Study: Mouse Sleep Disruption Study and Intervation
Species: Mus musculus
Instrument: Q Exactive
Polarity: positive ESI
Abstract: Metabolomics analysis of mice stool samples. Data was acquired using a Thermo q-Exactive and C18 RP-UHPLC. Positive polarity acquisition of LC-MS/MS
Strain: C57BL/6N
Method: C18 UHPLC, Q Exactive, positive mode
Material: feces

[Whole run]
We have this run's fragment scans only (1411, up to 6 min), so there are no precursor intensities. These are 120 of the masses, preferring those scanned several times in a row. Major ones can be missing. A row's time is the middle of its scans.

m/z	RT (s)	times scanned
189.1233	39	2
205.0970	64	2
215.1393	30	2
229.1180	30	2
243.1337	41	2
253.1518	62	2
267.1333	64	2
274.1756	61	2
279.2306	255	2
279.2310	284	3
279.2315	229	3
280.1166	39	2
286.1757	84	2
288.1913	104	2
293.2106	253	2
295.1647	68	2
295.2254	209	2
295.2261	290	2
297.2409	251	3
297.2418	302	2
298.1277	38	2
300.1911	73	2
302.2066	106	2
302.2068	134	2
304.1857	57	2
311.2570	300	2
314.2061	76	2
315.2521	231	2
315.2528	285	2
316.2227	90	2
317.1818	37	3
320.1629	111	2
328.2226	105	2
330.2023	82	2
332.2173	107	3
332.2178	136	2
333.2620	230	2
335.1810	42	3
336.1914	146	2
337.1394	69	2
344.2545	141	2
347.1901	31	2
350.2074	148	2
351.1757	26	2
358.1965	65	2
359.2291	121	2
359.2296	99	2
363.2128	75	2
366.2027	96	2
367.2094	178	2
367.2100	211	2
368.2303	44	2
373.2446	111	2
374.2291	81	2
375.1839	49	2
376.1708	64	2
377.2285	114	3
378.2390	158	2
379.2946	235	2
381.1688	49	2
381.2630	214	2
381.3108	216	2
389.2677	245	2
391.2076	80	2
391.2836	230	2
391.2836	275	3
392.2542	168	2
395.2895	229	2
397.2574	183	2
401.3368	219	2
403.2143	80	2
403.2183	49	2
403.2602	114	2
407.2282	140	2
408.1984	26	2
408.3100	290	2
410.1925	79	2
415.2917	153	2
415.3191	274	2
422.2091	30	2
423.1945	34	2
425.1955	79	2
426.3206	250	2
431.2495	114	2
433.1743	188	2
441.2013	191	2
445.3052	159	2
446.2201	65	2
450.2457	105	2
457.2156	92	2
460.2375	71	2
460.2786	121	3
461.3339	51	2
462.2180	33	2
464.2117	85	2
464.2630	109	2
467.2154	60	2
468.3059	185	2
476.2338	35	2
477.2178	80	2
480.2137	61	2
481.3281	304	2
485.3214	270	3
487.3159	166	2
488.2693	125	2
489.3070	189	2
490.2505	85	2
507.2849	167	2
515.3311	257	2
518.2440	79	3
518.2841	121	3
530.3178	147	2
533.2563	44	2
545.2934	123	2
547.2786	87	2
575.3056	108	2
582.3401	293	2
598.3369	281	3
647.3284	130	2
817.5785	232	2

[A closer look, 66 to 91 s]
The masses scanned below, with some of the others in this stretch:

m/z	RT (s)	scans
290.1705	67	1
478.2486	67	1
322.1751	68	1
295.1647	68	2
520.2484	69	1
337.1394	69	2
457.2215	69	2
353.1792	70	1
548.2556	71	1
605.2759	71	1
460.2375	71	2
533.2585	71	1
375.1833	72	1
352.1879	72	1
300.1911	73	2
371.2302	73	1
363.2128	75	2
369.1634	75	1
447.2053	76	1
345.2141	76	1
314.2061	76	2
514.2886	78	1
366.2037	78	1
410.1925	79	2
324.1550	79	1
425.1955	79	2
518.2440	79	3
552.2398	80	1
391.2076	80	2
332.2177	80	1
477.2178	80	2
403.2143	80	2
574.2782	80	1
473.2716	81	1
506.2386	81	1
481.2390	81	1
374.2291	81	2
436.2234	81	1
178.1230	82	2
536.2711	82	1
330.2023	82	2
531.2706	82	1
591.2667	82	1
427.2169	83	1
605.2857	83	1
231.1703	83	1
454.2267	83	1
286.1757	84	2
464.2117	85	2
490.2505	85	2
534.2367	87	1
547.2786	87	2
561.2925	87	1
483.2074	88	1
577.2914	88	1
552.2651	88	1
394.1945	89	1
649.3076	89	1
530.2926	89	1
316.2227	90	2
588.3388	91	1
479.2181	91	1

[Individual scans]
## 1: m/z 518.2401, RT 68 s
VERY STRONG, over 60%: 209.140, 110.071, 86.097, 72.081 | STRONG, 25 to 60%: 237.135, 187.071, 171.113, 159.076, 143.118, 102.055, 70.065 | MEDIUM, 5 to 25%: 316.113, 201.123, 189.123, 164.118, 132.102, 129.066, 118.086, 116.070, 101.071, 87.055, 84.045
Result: Likely formula C21H35N5O10 ([M+H]+, ion C21H36N5O10+). This scan alone may not settle the call. Confidence 0.86.
Peaks:
- 316.113 = C12H18N3O7+
- 201.123 = C9H17N2O3+
- 189.123 = C8H17N2O3+
- 187.071 = C7H11N2O4+
- 171.113 = C8H15N2O2+
- 164.118 = C9H14N3+
- 159.076 = C6H11N2O3+
- 143.118 = C7H15N2O+
- 132.102 = C6H14NO2+
- 129.066 = C5H9N2O2+
- 118.086 = C5H12NO2+
- 116.070 = C5H10NO2+
- 110.071 = C5H8N3+
- 102.055 = C4H8NO2+
- 101.071 = C4H9N2O+
- 87.055 = C3H7N2O+
- 86.097 = C5H12N+
- 84.045 = C4H6NO+
- 72.081 = C4H10N+
- 70.065 = C4H8N+

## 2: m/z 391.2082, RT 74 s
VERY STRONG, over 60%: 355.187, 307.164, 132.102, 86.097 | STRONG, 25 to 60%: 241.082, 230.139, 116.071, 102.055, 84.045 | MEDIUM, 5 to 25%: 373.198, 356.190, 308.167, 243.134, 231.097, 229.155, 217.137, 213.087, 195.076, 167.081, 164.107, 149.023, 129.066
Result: Likely formula C17H30N2O8 ([M+H]+, ion C17H31N2O8+). This scan alone may not settle the call. Confidence 0.70.
Peaks:
- 373.198 = C17H29N2O7+ (loss of H2O)
- 355.187 = C17H27N2O6+ (loss of 2 H2O)
- 307.164 = C16H23N2O4+
- 243.134 = C11H19N2O4+
- 231.097 = C9H15N2O5+
- 230.139 = C11H20NO4+
- 229.155 = C11H21N2O3+
- 213.087 = C9H13N2O4+
- 195.076 = C9H11N2O3+
- 167.081 = C8H11N2O2+
- 164.107 = C10H14NO+
- 149.023 = C8H5O3+
- 132.102 = C6H14NO2+
- 129.066 = C5H9N2O2+
- 116.071 = C5H10NO2+
- 102.055 = C4H8NO2+
- 86.097 = C5H12N+
- 84.045 = C4H6NO+

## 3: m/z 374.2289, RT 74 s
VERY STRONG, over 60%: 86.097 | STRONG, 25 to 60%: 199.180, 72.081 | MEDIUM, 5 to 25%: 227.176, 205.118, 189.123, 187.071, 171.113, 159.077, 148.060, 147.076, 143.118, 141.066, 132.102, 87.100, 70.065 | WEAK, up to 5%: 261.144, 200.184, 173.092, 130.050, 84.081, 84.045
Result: Likely formula C17H31N3O6 ([M+H]+, ion C17H32N3O6+). Confidence 0.98.
Peaks:
- 261.144 = C11H21N2O5+
- 227.176 = C12H23N2O2+
- 205.118 = C8H17N2O4+
- 199.180 = C11H23N2O+
- 189.123 = C8H17N2O3+
- 187.071 = C7H11N2O4+
- 173.092 = C7H13N2O3+
- 171.113 = C8H15N2O2+
- 159.077 = C6H11N2O3+
- 148.060 = C5H10NO4+
- 147.076 = C5H11N2O3+
- 143.118 = C7H15N2O+
- 141.066 = C6H9N2O2+
- 132.102 = C6H14NO2+
- 130.050 = C5H8NO3+
- 86.097 = C5H12N+
- 72.081 = C4H10N+
- 70.065 = C4H8N+
Possible structures for C17H31N3O6 [M+H]+ (probability):
- Leu-Leu-Glu, CC(C)CC(N)C(=O)NC(CC(C)C)C(=O)NC(CCC(=O)O)C(=O)O, p=0.11
- Ile-Leu-Glu, CCC(C)C(N)C(=O)NC(CC(C)C)C(=O)NC(CCC(=O)O)C(=O)O, p=0.06
- Ile-Ile-Glu, CCC(C)C(N)C(=O)NC(C(=O)NC(CCC(=O)O)C(=O)O)C(C)CC, p=0.04
- other, p=0.79

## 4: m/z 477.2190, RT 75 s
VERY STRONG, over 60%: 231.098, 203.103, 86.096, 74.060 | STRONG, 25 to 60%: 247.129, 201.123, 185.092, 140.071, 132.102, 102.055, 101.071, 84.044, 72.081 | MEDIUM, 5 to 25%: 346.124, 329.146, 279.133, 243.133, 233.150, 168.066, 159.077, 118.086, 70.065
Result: Likely formula C19H32N4O10 ([M+H]+, ion C19H33N4O10+). Confidence 0.79.
Peaks:
- 346.124 = C13H20N3O8+
- 279.133 = C14H19N2O4+
- 247.129 = C10H19N2O5+
- 243.133 = C11H19N2O4+
- 233.150 = C10H21N2O4+
- 231.098 = C9H15N2O5+
- 203.103 = C8H15N2O4+
- 201.123 = C9H17N2O3+
- 185.092 = C8H13N2O3+
- 168.066 = C8H10NO3+
- 159.077 = C6H11N2O3+
- 140.071 = C7H10NO2+
- 132.102 = C6H14NO2+
- 118.086 = C5H12NO2+
- 102.055 = C4H8NO2+
- 101.071 = C4H9N2O+
- 86.096 = C5H12N+
- 84.044 = C4H6NO+
- 74.060 = C3H8NO+
- 72.081 = C4H10N+
- 70.065 = C4H8N+

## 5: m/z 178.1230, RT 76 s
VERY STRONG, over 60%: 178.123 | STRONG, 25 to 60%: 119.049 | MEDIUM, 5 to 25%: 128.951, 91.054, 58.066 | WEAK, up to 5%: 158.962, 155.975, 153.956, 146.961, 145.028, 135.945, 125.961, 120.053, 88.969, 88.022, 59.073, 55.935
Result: Likely trimethyl(phenacyl)azanium, C[N+](C)(C)CC(=O)c1ccccc1 (C11H16NO, [M]+). Confidence 0.76.
Peaks:
- 178.123 = C11H16NO+ (precursor)
- 119.049 = C8H7O+ from *CC(=O)c1ccccc1
- 91.054 = C7H7+ (loss of C4H9NO)
- 58.066 = C3H8N+ dimethyliminium
Possible structures for C11H16NO [M]+ (probability):
- trimethyl(phenacyl)azanium, C[N+](C)(C)CC(=O)c1ccccc1, p=0.76
- other, p=0.24

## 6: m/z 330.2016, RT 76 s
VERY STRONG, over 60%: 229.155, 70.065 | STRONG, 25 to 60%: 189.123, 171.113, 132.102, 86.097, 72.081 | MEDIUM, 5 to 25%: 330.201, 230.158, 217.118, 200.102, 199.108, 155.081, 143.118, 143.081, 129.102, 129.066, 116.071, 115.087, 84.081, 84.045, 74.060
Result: Likely formula C15H27N3O5 ([M+H]+, ion C15H28N3O5+). Confidence 0.99.
Peaks:
- 330.201 = C15H28N3O5+ (precursor)
- 229.155 = C11H21N2O3+
- 217.118 = C9H17N2O4+
- 200.102 = C8H14N3O3+
- 199.108 = C9H15N2O3+
- 189.123 = C8H17N2O3+
- 171.113 = C8H15N2O2+
- 155.081 = C7H11N2O2+
- 143.118 = C7H15N2O+
- 143.081 = C6H11N2O2+
- 132.102 = C6H14NO2+
- 129.066 = C5H9N2O2+
- 116.071 = C5H10NO2+
- 115.087 = C5H11N2O+
- 86.097 = C5H12N+
- 84.081 = C5H10N+
- 84.045 = C4H6NO+
- 74.060 = C3H8NO+
- 72.081 = C4H10N+
- 70.065 = C4H8N+
Possible structures for C15H27N3O5 [M+H]+ (probability):
- Thr-Pro-Ile, CCC(C)C(NC(=O)C1CCCN1C(=O)C(N)C(C)O)C(=O)O, p=0.14
- Thr-Pro-Leu, CC(C)CC(NC(=O)C1CCCN1C(=O)C(N)C(C)O)C(=O)O, p=0.04
- other, p=0.82

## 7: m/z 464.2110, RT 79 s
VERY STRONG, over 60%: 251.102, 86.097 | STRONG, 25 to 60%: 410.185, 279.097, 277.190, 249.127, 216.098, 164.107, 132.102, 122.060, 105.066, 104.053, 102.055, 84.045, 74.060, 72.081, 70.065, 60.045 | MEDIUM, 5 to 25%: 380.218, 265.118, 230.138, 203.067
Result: Ion formula probably C19H31N5NaO7+. Another ion of the same compound would help confirm this. Confidence 0.54.
Peaks:
- 164.107 = C10H14NO+
- 132.102 = C6H14NO2+
- 122.060 = C7H8NO+
- 105.066 = C3H9N2O2+
- 102.055 = C4H8NO2+
- 86.097 = C5H12N+
- 84.045 = C4H6NO+
- 74.060 = C3H8NO+
- 72.081 = C4H10N+
- 70.065 = C4H8N+
- 60.045 = C2H6NO+

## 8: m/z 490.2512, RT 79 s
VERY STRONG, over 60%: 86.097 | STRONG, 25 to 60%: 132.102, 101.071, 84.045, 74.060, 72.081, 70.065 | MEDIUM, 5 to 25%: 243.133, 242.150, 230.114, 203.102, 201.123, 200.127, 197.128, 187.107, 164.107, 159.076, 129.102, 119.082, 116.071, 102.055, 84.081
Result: Small ions: 116.071 C5H10NO2+, 102.055 C4H8NO2+, 101.071 C4H9N2O+, 86.097 C5H12N+, 84.081 C5H10N+, 84.045 C4H6NO+, 74.060 C3H8NO+, 72.081 C4H10N+, 70.065 C4H8N+. Commonly read as 86.097 (leucine or isoleucine immonium), 84.045 (glutamate or glutamine fragment), 70.065 (proline immonium), though other structures fit.

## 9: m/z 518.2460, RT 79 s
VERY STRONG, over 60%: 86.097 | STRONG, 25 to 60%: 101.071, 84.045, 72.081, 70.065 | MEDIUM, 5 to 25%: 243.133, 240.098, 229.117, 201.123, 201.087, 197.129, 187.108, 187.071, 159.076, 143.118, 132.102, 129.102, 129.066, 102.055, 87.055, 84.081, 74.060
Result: Likely formula C21H35N5O10 ([M+H]+, ion C21H36N5O10+). Confidence 0.73.
Peaks:
- 243.133 = C11H19N2O4+
- 240.098 = C10H14N3O4+
- 229.117 = C10H17N2O4+
- 201.123 = C9H17N2O3+
- 201.087 = C8H13N2O4+
- 197.129 = C10H17N2O2+
- 187.108 = C8H15N2O3+
- 187.071 = C7H11N2O4+
- 159.076 = C6H11N2O3+
- 143.118 = C7H15N2O+
- 132.102 = C6H14NO2+
- 129.066 = C5H9N2O2+
- 102.055 = C4H8NO2+
- 101.071 = C4H9N2O+
- 87.055 = C3H7N2O+
- 86.097 = C5H12N+
- 84.081 = C5H10N+
- 84.045 = C4H6NO+
- 74.060 = C3H8NO+
- 72.081 = C4H10N+
- 70.065 = C4H8N+

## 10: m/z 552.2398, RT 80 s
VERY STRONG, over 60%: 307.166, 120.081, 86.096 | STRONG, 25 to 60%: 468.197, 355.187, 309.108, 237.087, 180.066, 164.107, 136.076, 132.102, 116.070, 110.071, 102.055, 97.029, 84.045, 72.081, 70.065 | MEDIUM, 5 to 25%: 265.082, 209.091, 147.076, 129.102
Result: Candidate ion formulas, none certain: C22H38N3O13+, score 0.21. Small ions: 116.070 C5H10NO2+, 102.055 C4H8NO2+, 86.096 C5H12N+, 84.045 C4H6NO+, 72.081 C4H10N+, 70.065 C4H8N+. Commonly read as 86.096 (leucine or isoleucine immonium), 84.045 (glutamate or glutamine fragment), 70.065 (proline immonium), though other structures fit.

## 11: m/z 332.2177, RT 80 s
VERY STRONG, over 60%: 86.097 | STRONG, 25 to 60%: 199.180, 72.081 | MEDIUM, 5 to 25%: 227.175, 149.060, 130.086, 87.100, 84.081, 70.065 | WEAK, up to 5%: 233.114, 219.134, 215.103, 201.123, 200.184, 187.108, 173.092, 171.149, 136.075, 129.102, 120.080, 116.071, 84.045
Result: Likely formula C15H29N3O5 ([M+H]+, ion C15H30N3O5+). Confidence 0.97.
Peaks:
- 227.175 = C12H23N2O2+
- 215.103 = C9H15N2O4+
- 199.180 = C11H23N2O+
- 187.108 = C8H15N2O3+
- 171.149 = C9H19N2O+
- 149.060 = C9H9O2+
- 130.086 = C6H12NO2+
- 86.097 = C5H12N+
- 84.081 = C5H10N+
- 84.045 = C4H6NO+
- 72.081 = C4H10N+
- 70.065 = C4H8N+
Possible structures for C15H29N3O5 [M+H]+ (probability):
- Leu-Leu-Ser, CC(C)CC(N)C(=O)NC(CC(C)C)C(=O)NC(CO)C(=O)O, p=0.15
- Ile-Leu-Ser, CCC(C)C(N)C(=O)NC(CC(C)C)C(=O)NC(CO)C(=O)O, p=0.07
- Leu-Ile-Ser, CCC(C)C(NC(=O)C(N)CC(C)C)C(=O)NC(CO)C(=O)O, p=0.06
- other, p=0.72

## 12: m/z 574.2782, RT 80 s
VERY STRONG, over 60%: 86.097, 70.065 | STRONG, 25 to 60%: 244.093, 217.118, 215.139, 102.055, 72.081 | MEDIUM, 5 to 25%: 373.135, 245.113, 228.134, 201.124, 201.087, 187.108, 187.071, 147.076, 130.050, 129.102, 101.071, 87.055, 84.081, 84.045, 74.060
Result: Small ions: 130.050 C5H8NO3+, 102.055 C4H8NO2+, 101.071 C4H9N2O+, 87.055 C3H7N2O+, 86.097 C5H12N+, 84.081 C5H10N+, 84.045 C4H6NO+, 74.060 C3H8NO+, 72.081 C4H10N+, 70.065 C4H8N+. Commonly read as 86.097 (leucine or isoleucine immonium), 84.045 (glutamate or glutamine fragment), 70.065 (proline immonium), though other structures fit.

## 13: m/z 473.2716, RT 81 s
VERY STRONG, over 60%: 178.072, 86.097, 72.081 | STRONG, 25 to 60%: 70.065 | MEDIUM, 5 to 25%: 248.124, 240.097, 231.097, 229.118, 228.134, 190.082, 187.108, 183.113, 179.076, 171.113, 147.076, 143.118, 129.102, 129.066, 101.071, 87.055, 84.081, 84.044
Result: Ion formula probably C20H37N6O7+. Confidence 0.66.
Peaks:
- 248.124 = C9H18N3O5+
- 240.097 = C10H14N3O4+
- 228.134 = C10H18N3O3+
- 190.082 = C6H12N3O4+
- 187.108 = C8H15N2O3+
- 183.113 = C9H15N2O2+
- 171.113 = C8H15N2O2+
- 147.076 = C5H11N2O3+
- 143.118 = C7H15N2O+
- 129.066 = C5H9N2O2+
- 101.071 = C4H9N2O+
- 87.055 = C3H7N2O+
- 86.097 = C5H12N+
- 84.081 = C5H10N+
- 84.044 = C4H6NO+
- 72.081 = C4H10N+
- 70.065 = C4H8N+

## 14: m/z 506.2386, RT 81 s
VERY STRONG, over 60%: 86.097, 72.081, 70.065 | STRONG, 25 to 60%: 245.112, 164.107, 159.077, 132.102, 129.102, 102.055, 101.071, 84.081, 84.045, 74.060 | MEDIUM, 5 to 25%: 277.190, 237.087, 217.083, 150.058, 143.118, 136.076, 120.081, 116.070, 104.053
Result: Small ions: 116.070 C5H10NO2+, 102.055 C4H8NO2+, 101.071 C4H9N2O+, 86.097 C5H12N+, 84.081 C5H10N+, 84.045 C4H6NO+, 74.060 C3H8NO+, 72.081 C4H10N+, 70.065 C4H8N+. Commonly read as 86.097 (leucine or isoleucine immonium), 84.081 (lysine or pipecolate immonium), 84.045 (glutamate or glutamine fragment), though other structures fit.

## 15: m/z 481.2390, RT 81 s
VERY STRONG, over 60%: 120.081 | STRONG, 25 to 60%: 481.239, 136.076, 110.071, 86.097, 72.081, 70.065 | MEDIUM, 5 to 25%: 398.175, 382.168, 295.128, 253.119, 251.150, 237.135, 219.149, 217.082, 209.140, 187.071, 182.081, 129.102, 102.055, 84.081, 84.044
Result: Ion formula probably C19H34N6NaO7+. Another ion of the same compound would help confirm this. Confidence 0.57.
Peaks:
- 481.239 = C19H34N6NaO7+ (precursor)
- 382.168 = C14H25N5NaO6+ (loss of C5H9NO)
- 219.149 = C13H19N2O+
- 182.081 = C9H12NO3+
- 136.076 = C8H10NO+
- 110.071 = C5H8N3+
- 102.055 = C4H8NO2+
- 86.097 = C5H12N+
- 84.081 = C5H10N+
- 84.044 = C4H6NO+
- 72.081 = C4H10N+
- 70.065 = C4H8N+

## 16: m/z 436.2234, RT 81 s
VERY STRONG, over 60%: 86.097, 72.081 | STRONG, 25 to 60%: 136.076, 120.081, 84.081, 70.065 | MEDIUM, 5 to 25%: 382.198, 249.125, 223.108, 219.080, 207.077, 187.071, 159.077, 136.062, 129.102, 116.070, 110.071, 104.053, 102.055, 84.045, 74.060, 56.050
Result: Candidate ion formulas, none certain: C25H30N3O4+, score 0.23. Small ions: 116.070 C5H10NO2+, 102.055 C4H8NO2+, 86.097 C5H12N+, 84.081 C5H10N+, 84.045 C4H6NO+, 74.060 C3H8NO+, 72.081 C4H10N+, 70.065 C4H8N+, 56.050 C3H6N+. Commonly read as 86.097 (leucine or isoleucine immonium), 84.081 (lysine or pipecolate immonium), 84.045 (glutamate or glutamine fragment), though other structures fit.

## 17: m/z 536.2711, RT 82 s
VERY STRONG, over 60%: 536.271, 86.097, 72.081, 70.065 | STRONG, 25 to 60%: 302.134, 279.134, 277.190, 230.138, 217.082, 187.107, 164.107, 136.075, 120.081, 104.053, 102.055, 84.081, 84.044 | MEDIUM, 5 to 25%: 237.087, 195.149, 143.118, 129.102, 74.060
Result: Ion formula probably C25H38N5O8+. This spectrum alone may not be enough to confirm it. Confidence 0.60.
Peaks:
- 536.271 = C25H38N5O8+ (precursor)
- 302.134 = C12H20N3O6+
- 279.134 = C14H19N2O4+
- 277.190 = C16H25N2O2+
- 237.087 = C11H13N2O4+
- 217.082 = C8H13N2O5+
- 195.149 = C11H19N2O+
- 187.107 = C8H15N2O3+
- 164.107 = C10H14NO+
- 143.118 = C7H15N2O+
- 136.075 = C8H10NO+
- 102.055 = C4H8NO2+
- 86.097 = C5H12N+
- 84.081 = C5H10N+
- 84.044 = C4H6NO+
- 74.060 = C3H8NO+
- 72.081 = C4H10N+
- 70.065 = C4H8N+

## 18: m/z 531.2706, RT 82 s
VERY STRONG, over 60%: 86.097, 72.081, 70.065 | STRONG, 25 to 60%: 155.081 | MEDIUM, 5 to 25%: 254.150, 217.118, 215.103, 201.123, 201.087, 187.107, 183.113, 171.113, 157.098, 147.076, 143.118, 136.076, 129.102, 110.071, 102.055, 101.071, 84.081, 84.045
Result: Small ions: 102.055 C4H8NO2+, 101.071 C4H9N2O+, 86.097 C5H12N+, 84.081 C5H10N+, 84.045 C4H6NO+, 72.081 C4H10N+, 70.065 C4H8N+. Commonly read as 86.097 (leucine or isoleucine immonium), 84.081 (lysine or pipecolate immonium), 84.045 (glutamate or glutamine fragment), though other structures fit.

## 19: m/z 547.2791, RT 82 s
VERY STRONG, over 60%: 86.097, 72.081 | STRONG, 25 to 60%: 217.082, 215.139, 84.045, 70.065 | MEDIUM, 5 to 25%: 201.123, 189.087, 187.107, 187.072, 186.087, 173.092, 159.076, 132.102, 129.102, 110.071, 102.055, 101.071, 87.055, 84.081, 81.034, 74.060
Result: Small ions: 102.055 C4H8NO2+, 101.071 C4H9N2O+, 87.055 C3H7N2O+, 86.097 C5H12N+, 84.081 C5H10N+, 84.045 C4H6NO+, 74.060 C3H8NO+, 72.081 C4H10N+, 70.065 C4H8N+. Commonly read as 86.097 (leucine or isoleucine immonium), 84.045 (glutamate or glutamine fragment), 70.065 (proline immonium), though other structures fit.

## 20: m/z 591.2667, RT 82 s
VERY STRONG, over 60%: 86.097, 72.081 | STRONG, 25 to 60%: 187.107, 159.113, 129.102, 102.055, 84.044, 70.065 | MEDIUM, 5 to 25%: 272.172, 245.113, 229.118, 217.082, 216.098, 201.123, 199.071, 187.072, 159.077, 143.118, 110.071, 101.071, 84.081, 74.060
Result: Small ions: 102.055 C4H8NO2+, 101.071 C4H9N2O+, 86.097 C5H12N+, 84.081 C5H10N+, 84.044 C4H6NO+, 74.060 C3H8NO+, 72.081 C4H10N+, 70.065 C4H8N+. Commonly read as 86.097 (leucine or isoleucine immonium), 84.081 (lysine or pipecolate immonium), 84.044 (glutamate or glutamine fragment), though other structures fit.

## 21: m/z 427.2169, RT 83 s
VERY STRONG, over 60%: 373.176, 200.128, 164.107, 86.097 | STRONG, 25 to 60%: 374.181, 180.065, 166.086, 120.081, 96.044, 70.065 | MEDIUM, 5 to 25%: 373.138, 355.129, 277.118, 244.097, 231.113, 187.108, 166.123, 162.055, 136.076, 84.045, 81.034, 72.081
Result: Ion formula probably C19H31N4O7+. Another ion of the same compound would help confirm this. Confidence 0.83.
Peaks:
- 277.118 = C14H17N2O4+
- 231.113 = C13H15N2O2+
- 200.128 = C10H18NO3+
- 187.108 = C8H15N2O3+
- 180.065 = C9H10NO3+
- 166.123 = C10H16NO+
- 166.086 = C9H12NO2+
- 164.107 = C10H14NO+
- 162.055 = C9H8NO2+
- 136.076 = C8H10NO+
- 96.044 = C5H6NO+
- 86.097 = C5H12N+
- 84.045 = C4H6NO+
- 81.034 = C5H5O+
- 72.081 = C4H10N+
- 70.065 = C4H8N+

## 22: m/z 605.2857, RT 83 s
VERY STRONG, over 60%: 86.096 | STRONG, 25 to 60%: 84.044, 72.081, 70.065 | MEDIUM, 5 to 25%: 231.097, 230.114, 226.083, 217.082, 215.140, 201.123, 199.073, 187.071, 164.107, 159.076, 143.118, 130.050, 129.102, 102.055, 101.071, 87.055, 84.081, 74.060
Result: Small ions: 130.050 C5H8NO3+, 102.055 C4H8NO2+, 101.071 C4H9N2O+, 87.055 C3H7N2O+, 86.096 C5H12N+, 84.081 C5H10N+, 84.044 C4H6NO+, 74.060 C3H8NO+, 72.081 C4H10N+, 70.065 C4H8N+. Commonly read as 86.096 (leucine or isoleucine immonium), 84.081 (lysine or pipecolate immonium), 84.044 (glutamate or glutamine fragment), though other structures fit.

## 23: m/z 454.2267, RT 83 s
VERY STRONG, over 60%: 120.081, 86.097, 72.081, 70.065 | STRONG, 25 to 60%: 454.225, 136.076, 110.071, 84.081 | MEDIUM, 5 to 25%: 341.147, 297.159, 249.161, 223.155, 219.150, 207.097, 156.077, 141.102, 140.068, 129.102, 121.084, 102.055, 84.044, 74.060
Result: Ion formula probably C19H36NO11+. This spectrum alone may not be enough to confirm it. Confidence 0.57.
Peaks:
- 454.225 = C19H36NO11+ (precursor)
- 223.155 = C10H23O5+

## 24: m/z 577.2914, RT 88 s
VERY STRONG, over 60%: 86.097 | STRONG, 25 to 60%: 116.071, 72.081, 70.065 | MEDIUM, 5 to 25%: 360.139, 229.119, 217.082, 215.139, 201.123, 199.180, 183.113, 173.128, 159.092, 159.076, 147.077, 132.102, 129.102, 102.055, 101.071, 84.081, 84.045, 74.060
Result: Small ions: 116.071 C5H10NO2+, 102.055 C4H8NO2+, 101.071 C4H9N2O+, 86.097 C5H12N+, 84.081 C5H10N+, 84.045 C4H6NO+, 74.060 C3H8NO+, 72.081 C4H10N+, 70.065 C4H8N+. Commonly read as 86.097 (leucine or isoleucine immonium), 84.081 (lysine or pipecolate immonium), 84.045 (glutamate or glutamine fragment), though other structures fit.

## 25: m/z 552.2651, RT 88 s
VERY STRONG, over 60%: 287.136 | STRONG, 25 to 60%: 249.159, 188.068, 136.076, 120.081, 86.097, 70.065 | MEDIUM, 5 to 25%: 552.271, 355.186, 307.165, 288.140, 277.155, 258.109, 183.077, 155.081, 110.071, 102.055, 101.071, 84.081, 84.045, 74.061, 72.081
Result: Ion formula probably C23H39N5NaO9+. Another ion of the same compound would help confirm this. Confidence 0.56.
Peaks:
- 188.068 = C9H11NNaO2+
- 155.081 = C7H11N2O2+
- 136.076 = C8H10NO+
- 110.071 = C5H8N3+
- 102.055 = C4H8NO2+
- 101.071 = C4H9N2O+
- 86.097 = C5H12N+
- 84.081 = C5H10N+
- 84.045 = C4H6NO+
- 74.061 = C3H8NO+
- 72.081 = C4H10N+
- 70.065 = C4H8N+

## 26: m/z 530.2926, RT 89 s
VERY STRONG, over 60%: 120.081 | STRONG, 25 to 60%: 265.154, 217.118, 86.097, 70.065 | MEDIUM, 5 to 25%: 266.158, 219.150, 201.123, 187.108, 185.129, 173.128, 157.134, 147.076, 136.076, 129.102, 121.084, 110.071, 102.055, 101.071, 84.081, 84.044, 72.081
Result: Small ions: 102.055 C4H8NO2+, 101.071 C4H9N2O+, 86.097 C5H12N+, 84.081 C5H10N+, 84.044 C4H6NO+, 72.081 C4H10N+, 70.065 C4H8N+. Commonly read as 86.097 (leucine or isoleucine immonium), 70.065 (proline immonium), though other structures fit.

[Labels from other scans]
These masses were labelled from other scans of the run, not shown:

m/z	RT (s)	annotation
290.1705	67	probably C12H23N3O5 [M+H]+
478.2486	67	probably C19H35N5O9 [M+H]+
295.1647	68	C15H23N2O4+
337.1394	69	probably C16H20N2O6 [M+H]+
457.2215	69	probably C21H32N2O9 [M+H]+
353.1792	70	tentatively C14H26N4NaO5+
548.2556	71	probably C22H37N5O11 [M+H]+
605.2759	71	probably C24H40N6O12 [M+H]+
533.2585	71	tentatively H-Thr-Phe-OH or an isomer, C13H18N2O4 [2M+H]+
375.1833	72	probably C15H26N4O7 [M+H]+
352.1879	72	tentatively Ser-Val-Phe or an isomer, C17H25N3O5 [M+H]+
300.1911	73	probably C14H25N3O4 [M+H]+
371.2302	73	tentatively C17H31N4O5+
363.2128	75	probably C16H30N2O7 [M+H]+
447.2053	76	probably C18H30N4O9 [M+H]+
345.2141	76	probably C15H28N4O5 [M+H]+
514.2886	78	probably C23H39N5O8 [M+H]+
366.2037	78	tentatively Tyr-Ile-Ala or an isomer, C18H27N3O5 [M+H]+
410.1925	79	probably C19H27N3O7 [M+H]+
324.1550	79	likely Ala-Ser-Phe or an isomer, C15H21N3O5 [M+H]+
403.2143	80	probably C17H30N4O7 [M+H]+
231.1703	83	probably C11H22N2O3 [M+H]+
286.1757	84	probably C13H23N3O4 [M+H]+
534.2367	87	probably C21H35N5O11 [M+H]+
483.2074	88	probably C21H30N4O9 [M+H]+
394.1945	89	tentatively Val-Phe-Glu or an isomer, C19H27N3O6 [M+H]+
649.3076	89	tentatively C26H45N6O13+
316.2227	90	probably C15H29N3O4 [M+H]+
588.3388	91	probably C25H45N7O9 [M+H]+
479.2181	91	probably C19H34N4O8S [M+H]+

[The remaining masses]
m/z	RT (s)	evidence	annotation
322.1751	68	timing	probably [M+Na]+ of the molecule that gives 300.1911 (C14H25N3O4)
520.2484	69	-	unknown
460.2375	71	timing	probably [M+H-H2O]+ of the molecule that gives 478.2486 (C19H35N5O9)
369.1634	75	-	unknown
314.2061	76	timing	probably [M+H-H2O]+ of the molecule that gives 332.2177 (C15H29N3O5)
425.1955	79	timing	probably [M+Na]+ of the molecule that gives 403.2143 (C17H30N4O7)
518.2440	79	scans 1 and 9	probably C21H35N5O10 [M+H]+
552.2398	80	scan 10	unknown
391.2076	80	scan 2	probably C17H30N2O8 [M+H]+
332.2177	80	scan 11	probably C15H29N3O5 [M+H]+
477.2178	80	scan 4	probably C19H32N4O10 [M+H]+
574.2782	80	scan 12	unknown
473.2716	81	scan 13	tentatively C20H37N6O7+
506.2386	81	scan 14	unknown
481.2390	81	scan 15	tentatively C19H34N6NaO7+
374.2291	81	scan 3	probably C17H31N3O6 [M+H]+
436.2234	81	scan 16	unknown
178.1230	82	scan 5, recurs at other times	likely trimethyl(phenacyl)azanium, C11H16NO [M]+ (perhaps background, or a peak's tail)
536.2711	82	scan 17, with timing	tentatively C25H38N5O8+, though it may just be [M+Na]+ of the molecule that gives 514.2886 (C23H39N5O8)
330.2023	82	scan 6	probably C15H27N3O5 [M+H]+
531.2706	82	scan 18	unknown
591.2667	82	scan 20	unknown
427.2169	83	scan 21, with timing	probably [M+NH4]+ of the molecule that gives 410.1925 (C19H27N3O7)
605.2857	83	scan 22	unknown
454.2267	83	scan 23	tentatively C19H36NO11+
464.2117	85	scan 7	tentatively C19H31N5NaO7+
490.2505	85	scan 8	unknown
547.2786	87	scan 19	unknown
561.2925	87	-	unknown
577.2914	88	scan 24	unknown
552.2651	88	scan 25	tentatively C23H39N5NaO9+
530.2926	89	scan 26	unknown

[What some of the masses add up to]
- At 67 s, 2 masses probably come from one molecule, C19H35N5O9: 478.2486 [M+H]+ and 460.2375 [M+H-H2O]+.
- At 73 s, 2 masses probably come from one molecule, C14H25N3O4: 300.1911 [M+H]+ and 322.1751 [M+Na]+.
- At 79 s, 2 masses probably come from one molecule, C19H27N3O7: 410.1925 [M+H]+ and 427.2169 [M+NH4]+.
- At 80 s, 2 masses probably come from one molecule, C15H29N3O5: 332.2177 [M+H]+ and 314.2061 [M+H-H2O]+.
- At 80 s, 2 masses probably come from one molecule, C17H30N4O7: 403.2143 [M+H]+ and 425.1955 [M+Na]+.